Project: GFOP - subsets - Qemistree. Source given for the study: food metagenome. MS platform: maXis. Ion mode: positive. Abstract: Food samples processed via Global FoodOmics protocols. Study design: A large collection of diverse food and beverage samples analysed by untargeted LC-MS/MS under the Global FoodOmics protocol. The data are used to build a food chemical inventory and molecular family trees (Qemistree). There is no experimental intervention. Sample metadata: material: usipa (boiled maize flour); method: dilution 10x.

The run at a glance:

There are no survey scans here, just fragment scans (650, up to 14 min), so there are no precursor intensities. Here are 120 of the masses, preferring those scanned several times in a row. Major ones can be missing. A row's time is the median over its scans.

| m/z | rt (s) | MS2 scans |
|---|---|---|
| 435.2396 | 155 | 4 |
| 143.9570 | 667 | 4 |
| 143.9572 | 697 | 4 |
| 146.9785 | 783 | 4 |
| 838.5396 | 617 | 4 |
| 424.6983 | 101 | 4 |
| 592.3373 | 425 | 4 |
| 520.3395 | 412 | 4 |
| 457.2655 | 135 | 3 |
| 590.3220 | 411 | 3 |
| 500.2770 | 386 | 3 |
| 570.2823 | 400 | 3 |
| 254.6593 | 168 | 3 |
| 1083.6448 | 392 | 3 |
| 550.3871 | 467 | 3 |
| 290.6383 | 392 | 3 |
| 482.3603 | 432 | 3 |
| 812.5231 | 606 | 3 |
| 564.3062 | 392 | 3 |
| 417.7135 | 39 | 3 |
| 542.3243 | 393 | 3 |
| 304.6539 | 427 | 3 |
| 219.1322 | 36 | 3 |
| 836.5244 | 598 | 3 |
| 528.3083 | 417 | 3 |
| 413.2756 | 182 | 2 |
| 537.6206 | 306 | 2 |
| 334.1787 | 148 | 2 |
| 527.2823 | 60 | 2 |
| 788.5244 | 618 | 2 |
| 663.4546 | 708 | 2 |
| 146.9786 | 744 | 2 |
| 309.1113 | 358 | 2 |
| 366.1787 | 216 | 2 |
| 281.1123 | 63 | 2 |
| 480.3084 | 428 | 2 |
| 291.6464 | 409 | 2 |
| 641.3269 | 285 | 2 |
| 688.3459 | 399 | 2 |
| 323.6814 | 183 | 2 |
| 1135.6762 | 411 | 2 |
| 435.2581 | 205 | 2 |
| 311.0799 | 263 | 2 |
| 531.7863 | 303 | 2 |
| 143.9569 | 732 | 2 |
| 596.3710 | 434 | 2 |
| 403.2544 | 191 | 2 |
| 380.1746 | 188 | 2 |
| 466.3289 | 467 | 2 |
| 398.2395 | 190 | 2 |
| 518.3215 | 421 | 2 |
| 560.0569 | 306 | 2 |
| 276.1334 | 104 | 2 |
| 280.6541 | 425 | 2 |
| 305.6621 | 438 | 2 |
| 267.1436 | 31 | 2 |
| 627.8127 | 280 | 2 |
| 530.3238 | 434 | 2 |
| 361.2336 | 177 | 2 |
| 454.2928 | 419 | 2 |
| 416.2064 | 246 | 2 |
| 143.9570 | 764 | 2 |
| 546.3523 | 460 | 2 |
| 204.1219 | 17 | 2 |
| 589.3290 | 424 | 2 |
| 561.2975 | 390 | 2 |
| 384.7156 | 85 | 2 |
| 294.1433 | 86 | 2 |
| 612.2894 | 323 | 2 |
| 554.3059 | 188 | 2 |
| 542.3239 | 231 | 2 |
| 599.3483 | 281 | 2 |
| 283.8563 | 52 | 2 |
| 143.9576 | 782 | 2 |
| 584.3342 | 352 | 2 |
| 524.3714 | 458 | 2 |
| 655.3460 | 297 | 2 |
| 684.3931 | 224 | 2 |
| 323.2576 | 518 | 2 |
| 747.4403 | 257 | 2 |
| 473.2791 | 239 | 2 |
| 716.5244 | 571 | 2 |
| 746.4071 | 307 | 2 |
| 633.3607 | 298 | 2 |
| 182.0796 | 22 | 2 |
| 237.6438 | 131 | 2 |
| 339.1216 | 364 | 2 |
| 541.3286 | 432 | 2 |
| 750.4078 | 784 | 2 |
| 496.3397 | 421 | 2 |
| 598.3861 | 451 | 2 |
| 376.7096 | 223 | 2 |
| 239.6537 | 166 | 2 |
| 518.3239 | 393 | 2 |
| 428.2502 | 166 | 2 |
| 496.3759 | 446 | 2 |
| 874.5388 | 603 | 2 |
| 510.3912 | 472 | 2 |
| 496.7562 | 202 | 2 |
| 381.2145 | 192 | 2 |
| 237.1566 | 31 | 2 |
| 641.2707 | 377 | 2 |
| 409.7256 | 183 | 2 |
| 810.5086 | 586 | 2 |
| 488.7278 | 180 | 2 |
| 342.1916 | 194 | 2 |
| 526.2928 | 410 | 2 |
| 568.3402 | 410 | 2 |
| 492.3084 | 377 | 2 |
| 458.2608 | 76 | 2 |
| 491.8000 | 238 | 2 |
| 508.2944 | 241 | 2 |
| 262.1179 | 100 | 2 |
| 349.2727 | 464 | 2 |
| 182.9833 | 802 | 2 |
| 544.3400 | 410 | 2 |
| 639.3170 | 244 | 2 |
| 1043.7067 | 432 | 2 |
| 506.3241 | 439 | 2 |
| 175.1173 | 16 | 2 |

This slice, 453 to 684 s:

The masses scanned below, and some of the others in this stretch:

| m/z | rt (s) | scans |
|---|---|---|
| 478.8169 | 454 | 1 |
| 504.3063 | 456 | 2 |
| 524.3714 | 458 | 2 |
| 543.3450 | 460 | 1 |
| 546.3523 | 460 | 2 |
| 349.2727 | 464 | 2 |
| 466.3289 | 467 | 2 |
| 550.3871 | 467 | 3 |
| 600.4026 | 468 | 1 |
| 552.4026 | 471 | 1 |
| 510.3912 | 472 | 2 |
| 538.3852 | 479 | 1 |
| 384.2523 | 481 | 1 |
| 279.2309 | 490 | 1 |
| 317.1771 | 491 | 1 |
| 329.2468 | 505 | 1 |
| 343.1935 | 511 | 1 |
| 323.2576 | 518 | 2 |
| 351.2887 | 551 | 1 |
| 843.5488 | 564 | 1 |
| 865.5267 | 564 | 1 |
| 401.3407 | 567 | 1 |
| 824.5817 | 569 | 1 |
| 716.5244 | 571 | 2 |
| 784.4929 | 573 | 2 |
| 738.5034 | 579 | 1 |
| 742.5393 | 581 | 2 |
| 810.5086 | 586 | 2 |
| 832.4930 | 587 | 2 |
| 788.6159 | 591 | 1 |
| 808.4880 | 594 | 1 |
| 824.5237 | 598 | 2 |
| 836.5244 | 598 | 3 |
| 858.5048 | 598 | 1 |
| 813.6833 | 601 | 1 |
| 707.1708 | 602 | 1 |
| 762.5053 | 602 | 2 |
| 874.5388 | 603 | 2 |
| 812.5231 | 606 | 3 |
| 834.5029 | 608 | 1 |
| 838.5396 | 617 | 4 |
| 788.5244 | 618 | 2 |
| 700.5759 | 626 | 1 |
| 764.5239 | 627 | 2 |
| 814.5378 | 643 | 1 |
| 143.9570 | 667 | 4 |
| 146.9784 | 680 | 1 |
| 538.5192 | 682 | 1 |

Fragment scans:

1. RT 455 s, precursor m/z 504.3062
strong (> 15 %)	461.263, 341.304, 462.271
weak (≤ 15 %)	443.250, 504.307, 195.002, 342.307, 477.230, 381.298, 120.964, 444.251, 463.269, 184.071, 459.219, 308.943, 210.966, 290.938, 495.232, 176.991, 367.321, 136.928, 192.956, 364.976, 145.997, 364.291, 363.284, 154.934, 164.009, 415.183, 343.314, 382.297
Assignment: Ion formula C23H48NNaO7P+; adduct and structure open. A better scan would help confirm this.

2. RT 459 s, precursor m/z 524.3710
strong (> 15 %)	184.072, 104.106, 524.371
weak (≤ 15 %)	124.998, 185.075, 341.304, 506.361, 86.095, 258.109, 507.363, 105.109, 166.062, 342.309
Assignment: LPC 18:0, C26H54NO7P, [M+H]+; lysophosphatidylcholine by its class-specific fragments.
Peak formulas, by exact mass: 524.371 C26H55NO7P+ precursor | 184.072 C5H15NO4P+ | 124.998 C2H6O4P+ | 104.106 C5H14NO+

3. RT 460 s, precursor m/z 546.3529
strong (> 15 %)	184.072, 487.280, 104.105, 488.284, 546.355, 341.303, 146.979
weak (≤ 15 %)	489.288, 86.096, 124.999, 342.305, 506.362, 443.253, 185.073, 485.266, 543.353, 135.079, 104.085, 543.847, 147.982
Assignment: Elutes with scan 2, and together they fit one molecule, C26H54NO7P, as [M+H]+ there and [M+Na]+ here. So this ion is probably C26H54NNaO7P+.
Peak formulas, by exact mass: 341.303 C21H41O3+ | 146.979 C2H5NaO4P+ | 104.105 C5H14NO+ | 86.096 C5H12N+

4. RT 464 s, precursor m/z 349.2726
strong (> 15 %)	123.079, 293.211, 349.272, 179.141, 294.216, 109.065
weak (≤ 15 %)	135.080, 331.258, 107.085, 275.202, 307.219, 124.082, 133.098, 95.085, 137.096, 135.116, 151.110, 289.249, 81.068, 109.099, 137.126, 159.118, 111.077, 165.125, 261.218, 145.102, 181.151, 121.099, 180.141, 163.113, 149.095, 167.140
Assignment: Likely formula C22H36O3 ([M+H]+, ion C22H37O3+).
Chance of each structure for C22H36O3 [M+H]+: CCCC=Cc1oc(CCCCCCCCCCC(=O)O)c(C)c1C, p=0.29 | other, p=0.71
Peak formulas, by exact mass: 349.272 C22H37O3+ precursor | 331.258 C22H35O2+ (H2O lost) | 289.249 C20H33O+ (C2H4O2 lost) | 179.141 C12H19O+ | 151.110 C10H15O+ | 137.096 C9H13O+ | 135.116 C10H15+ | 135.080 C9H11O+ | 123.079 C8H11O+ | 109.099 C8H13+ | 109.065 C7H9O+ | 107.085 C8H11+ | 95.085 C7H11+ | 81.068 C6H9+

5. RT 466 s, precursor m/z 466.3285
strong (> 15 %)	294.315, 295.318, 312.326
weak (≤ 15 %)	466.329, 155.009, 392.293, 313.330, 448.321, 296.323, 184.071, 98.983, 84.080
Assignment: Ion formula probably C23H49NO6P+. This ion alone may not settle the call.

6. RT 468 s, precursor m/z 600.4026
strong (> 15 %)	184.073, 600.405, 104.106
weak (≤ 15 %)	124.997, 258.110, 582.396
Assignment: Lipid: LPC 24:4 (C32H58NO7P, [M+H]+).
Peak formulas, by exact mass: 258.110 C15H16NO3+ | 184.073 C5H15NO4P+ | 104.106 C5H14NO+

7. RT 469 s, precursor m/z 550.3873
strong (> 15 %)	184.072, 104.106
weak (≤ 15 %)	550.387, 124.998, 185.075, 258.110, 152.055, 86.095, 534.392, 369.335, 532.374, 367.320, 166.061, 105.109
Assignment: lysophosphatidylcholine; LPC 20:1; C28H56NO7P; [M+H]+.
Peak formulas, by exact mass: 550.387 C28H57NO7P+ precursor | 184.072 C5H15NO4P+ | 124.998 C2H6O4P+ | 104.106 C5H14NO+

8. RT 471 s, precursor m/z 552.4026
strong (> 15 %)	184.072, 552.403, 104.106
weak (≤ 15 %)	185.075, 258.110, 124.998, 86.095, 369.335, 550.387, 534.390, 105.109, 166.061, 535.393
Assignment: lysophosphatidylcholine; LPC 20:0; C28H58NO7P; [M+H]+.
Peak formulas, by exact mass: 552.403 C28H59NO7P+ precursor | 184.072 C5H15NO4P+ | 124.998 C2H6O4P+ | 104.106 C5H14NO+ | 86.095 C5H12N+

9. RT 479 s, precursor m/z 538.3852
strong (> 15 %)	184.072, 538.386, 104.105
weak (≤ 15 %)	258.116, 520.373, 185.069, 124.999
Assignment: [M+H]+ of LPC 19:0, C27H56NO7P (rule-based lipid annotation). Branching and the place of the chain on the backbone are not determined.
Peak formulas, by exact mass: 538.386 C27H57NO7P+ precursor | 520.373 C27H55NO6P+ (H2O lost) | 184.072 C5H15NO4P+ | 124.999 C2H6O4P+ | 104.105 C5H14NO+

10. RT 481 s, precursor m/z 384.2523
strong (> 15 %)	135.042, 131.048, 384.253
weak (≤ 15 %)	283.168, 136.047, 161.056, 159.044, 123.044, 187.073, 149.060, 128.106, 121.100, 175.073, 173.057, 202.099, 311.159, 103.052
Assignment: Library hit: guineensine; C24H33NO3; [M+H]+; CC(C)CNC(=O)C=CC=CCCCCCCC=Cc1ccc2c(c1)OCO2. The spectrum does not place double bonds or branches. Compound class: Organoheterocyclic compounds / Benzodioxoles.
Peak formulas, by exact mass: 384.253 C24H34NO3+ precursor | 311.159 C20H23O3+ (C4H11N lost) | 283.168 C19H23O2+ | 187.073 C12H11O2+ | 175.073 C11H11O2+ | 135.042 C8H7O2+ | 131.048 C9H7O+ | 128.106 C7H14NO+

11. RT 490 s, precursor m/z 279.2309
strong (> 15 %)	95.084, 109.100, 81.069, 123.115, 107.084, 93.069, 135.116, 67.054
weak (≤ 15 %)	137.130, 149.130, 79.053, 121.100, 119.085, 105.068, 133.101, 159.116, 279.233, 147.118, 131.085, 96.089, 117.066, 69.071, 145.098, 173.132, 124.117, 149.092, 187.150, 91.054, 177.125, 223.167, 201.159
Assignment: C18H30O2, seen as [M+H]+: FA 18:3. Class: fatty acid.
Peak formulas, by exact mass: 223.167 C14H23O2+ (C4H8 lost) | 177.125 C12H17O+ | 137.130 C10H17+ | 135.116 C10H15+ | 133.101 C10H13+ | 131.085 C10H11+ | 123.115 C9H15+ | 121.100 C9H13+ | 119.085 C9H11+ | 109.100 C8H13+ | 107.084 C8H11+ | 105.068 C8H9+ | 95.084 C7H11+ | 93.069 C7H9+ | 91.054 C7H7+ | 81.069 C6H9+ | 79.053 C6H7+ | 67.054 C5H7+

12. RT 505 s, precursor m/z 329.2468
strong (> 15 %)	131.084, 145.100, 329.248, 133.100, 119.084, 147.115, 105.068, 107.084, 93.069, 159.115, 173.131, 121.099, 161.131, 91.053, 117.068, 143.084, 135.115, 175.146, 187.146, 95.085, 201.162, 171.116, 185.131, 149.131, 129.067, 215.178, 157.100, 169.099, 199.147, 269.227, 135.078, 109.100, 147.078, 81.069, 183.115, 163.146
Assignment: C22H32O2, seen as [M+H]+: FA 22:6. The chain is known only by its carbons and double bonds. (fatty acid).
Peak formulas, by exact mass: 329.248 C22H33O2+ precursor | 215.178 C16H23+ | 201.162 C15H21+ | 199.147 C15H19+ | 187.146 C14H19+ | 185.131 C14H17+ | 175.146 C13H19+ | 173.131 C13H17+ | 171.116 C13H15+ | 169.099 C13H13+ | 163.146 C12H19+ | 161.131 C12H17+ | 159.115 C12H15+ | 157.100 C12H13+ | 149.131 C11H17+ | 147.115 C11H15+ | 145.100 C11H13+ | 143.084 C11H11+ | 135.115 C10H15+ | 135.078 C9H11O+ | 133.100 C10H13+ | 131.084 C10H11+ | 121.099 C9H13+ | 119.084 C9H11+ | 117.068 C9H9+ | 109.100 C8H13+ | 107.084 C8H11+ | 105.068 C8H9+ | 95.085 C7H11+ | 93.069 C7H9+ | 91.053 C7H7+ | 81.069 C6H9+

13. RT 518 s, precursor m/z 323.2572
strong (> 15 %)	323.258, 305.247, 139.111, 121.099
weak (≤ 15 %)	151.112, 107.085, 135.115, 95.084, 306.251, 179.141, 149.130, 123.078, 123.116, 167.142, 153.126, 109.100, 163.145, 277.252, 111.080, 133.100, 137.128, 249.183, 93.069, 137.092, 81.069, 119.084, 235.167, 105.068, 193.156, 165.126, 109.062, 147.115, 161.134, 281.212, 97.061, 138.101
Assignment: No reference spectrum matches. No formula scored well. Fragments with one fitting formula: 167.142 C11H19O+, 165.126 C11H17O+, 147.115 C11H15+, 139.111 C9H15O+, 135.115 C10H15+, 133.100 C10H13+, 123.116 C9H15+, 119.084 C9H11+, 111.080 C7H11O+, 109.100 C8H13+, 107.085 C8H11+, 93.069 C7H9+, 81.069 C6H9+.

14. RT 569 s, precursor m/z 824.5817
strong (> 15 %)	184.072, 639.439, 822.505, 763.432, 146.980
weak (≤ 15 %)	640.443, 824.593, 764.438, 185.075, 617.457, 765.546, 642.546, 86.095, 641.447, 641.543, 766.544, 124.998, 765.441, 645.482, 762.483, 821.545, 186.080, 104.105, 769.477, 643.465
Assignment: Probably PC 38:5;O, C46H82NO9P, as [M+H]+.
Peak formulas, by exact mass: 640.443 C36H65O7P+• | 184.072 C5H15NO4P+

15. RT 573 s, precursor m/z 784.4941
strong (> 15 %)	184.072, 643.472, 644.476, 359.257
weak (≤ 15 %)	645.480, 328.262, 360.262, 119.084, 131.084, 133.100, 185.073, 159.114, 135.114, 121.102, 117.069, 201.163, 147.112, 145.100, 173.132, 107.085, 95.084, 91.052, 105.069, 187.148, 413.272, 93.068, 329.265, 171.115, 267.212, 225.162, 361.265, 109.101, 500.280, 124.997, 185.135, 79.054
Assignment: Ion formula C45H71NO8P+; adduct and structure open. Class: Glycerophospholipids.
Peak formulas, by exact mass: 328.262 C22H34NO+ | 201.163 C15H21+ | 184.072 C5H15NO4P+ | 159.114 C12H15+ | 133.100 C10H13+ | 131.084 C10H11+ | 119.084 C9H11+ | 117.069 C9H9+

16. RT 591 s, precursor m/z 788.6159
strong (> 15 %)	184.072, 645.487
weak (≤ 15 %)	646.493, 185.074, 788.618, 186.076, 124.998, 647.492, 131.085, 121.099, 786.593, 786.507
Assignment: phosphatidylcholine; PC 36:1; C44H86NO8P; [M+H]+.
Peak formulas, by exact mass: 184.072 C5H15NO4P+

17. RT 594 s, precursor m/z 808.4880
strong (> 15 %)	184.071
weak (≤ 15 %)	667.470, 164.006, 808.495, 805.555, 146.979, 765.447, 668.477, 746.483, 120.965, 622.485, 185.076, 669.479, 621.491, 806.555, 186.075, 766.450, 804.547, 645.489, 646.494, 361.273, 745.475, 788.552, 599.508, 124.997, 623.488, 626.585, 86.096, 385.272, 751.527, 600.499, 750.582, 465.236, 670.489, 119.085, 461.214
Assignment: Ion formula probably C45H72NNaO8P+. Class: Glycerophospholipids. This ion alone may not settle the call.
Peak formulas, by exact mass: 746.483 C44H70NNaO5P+ (CH2O3 lost) | 164.006 C2H8NNaO4P+ | 146.979 C2H5NaO4P+

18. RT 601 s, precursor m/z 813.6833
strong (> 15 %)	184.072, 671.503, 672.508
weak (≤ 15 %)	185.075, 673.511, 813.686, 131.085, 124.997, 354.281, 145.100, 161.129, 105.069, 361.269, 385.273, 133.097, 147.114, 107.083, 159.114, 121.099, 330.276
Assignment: Fragments are those of a sphingomyelin. Mass fits SM 42:2;O2, C47H93N2O6P, as [M+H]+.
Peak formulas, by exact mass: 671.503 C37H72N2O6P+ | 184.072 C5H15NO4P+

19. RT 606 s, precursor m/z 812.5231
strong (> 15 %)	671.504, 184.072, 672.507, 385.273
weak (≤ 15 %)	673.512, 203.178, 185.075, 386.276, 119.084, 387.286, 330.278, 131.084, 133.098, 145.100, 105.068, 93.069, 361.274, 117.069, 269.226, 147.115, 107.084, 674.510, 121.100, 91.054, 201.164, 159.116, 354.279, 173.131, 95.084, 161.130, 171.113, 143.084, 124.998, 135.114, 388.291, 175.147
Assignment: Ion formula C47H75NO8P+; adduct and structure open. Class: Glycerophospholipids.
Peak formulas, by exact mass: 387.286 C25H39O3+ | 385.273 C28H35N+• | 203.178 C15H23+ | 184.072 C5H15NO4P+ | 131.084 C10H11+ | 119.084 C9H11+

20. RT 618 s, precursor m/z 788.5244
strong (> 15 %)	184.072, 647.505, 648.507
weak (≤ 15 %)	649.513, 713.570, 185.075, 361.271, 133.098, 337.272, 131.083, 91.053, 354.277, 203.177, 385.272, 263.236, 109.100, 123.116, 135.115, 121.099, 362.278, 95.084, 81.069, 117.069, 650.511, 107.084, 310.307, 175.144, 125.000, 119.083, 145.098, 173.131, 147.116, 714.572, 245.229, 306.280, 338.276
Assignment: Ion formula C45H75NO8P+; adduct and structure open. Class: Glycerophospholipids.
Peak formulas, by exact mass: 648.507 C39H71NO4P+ | 361.271 C23H37O3+ | 184.072 C5H15NO4P+

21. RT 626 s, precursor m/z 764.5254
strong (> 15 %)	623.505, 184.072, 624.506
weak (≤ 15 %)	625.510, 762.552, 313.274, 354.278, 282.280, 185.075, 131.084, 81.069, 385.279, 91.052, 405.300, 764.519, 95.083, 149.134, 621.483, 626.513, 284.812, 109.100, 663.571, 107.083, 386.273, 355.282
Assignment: Ion formula C43H75NO8P+; adduct and structure open.

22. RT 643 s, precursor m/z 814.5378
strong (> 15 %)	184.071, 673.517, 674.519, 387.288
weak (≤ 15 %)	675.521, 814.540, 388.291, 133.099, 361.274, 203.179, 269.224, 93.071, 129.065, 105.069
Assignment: Ion formula C47H77NO8P+; adduct and structure open. Class: Glycerophospholipids.
Peak formulas, by exact mass: 814.540 C47H77NO8P+ precursor | 674.519 C41H73NO4P+ | 269.224 C20H29+ | 184.071 C5H15NO4P+ | 133.099 C10H13+ | 105.069 C8H9+

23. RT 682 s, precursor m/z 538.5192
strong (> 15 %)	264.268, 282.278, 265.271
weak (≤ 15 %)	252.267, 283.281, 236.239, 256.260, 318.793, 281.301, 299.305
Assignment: Lipid: Cer 18:1;O2/16:0 (C34H67NO3, [M+H]+). Double-bond positions are not determined.
Peak formulas, by exact mass: 252.267 C17H34N+

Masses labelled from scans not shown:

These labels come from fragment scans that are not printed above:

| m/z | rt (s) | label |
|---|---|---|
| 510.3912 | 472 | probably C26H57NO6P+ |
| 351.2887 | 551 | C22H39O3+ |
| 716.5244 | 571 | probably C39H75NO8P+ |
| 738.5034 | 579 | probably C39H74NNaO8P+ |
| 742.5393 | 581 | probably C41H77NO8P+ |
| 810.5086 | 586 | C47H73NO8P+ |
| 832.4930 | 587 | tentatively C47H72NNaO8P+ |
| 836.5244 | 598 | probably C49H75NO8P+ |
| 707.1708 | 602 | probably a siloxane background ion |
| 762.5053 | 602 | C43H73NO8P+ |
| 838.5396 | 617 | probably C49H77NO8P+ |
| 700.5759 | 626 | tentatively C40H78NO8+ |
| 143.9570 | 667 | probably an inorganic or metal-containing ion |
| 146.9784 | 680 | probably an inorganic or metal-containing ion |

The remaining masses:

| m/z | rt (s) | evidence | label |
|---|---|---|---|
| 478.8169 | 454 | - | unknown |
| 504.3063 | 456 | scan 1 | probably C23H48NNaO7P+ |
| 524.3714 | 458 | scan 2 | LPC 18:0, C26H54NO7P [M+H]+ |
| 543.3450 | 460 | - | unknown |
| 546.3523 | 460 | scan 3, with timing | probably [M+Na]+ of the molecule that gives 524.3714 (LPC 18:0) |
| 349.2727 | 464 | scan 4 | probably C22H36O3 [M+H]+ |
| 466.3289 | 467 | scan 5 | tentatively C23H49NO6P+ |
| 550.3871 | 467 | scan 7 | LPC 20:1, C28H56NO7P [M+H]+ |
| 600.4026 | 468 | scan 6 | LPC 24:4, C32H58NO7P [M+H]+ |
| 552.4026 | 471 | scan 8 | LPC 20:0, C28H58NO7P [M+H]+ |
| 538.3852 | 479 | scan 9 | LPC 19:0, C27H56NO7P [M+H]+ |
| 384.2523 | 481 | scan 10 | putatively guineensine or an isomer, C24H33NO3 [M+H]+ |
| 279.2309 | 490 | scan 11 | putatively FA 18:3, C18H30O2 [M+H]+ |
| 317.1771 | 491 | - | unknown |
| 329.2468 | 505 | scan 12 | putatively FA 22:6, C22H32O2 [M+H]+ |
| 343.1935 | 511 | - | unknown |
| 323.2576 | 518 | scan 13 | unknown |
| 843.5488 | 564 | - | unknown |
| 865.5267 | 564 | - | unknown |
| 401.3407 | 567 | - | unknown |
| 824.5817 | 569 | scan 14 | likely PC 38:5;O, C46H82NO9P [M+H]+ |
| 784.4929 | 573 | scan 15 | C45H71NO8P+ |
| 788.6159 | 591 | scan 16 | PC 36:1, C44H86NO8P [M+H]+ |
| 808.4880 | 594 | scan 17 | tentatively C45H72NNaO8P+ |
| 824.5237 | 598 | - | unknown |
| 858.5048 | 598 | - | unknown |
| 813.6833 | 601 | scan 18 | SM 42:2;O2, C47H93N2O6P [M+H]+ |
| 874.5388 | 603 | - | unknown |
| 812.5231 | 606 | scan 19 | C47H75NO8P+ |
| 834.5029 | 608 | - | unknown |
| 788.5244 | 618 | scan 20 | C45H75NO8P+ |
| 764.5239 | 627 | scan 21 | probably C43H75NO8P+ |
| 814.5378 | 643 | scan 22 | C47H77NO8P+ |
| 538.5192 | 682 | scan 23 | Cer 18:1;O2/16:0, C34H67NO3 [M+H]+ |

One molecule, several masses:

- At 458 s, 2 masses probably come from one molecule, LPC 18:0 (C26H54NO7P): 524.3714 [M+H]+ and 546.3523 [M+Na]+.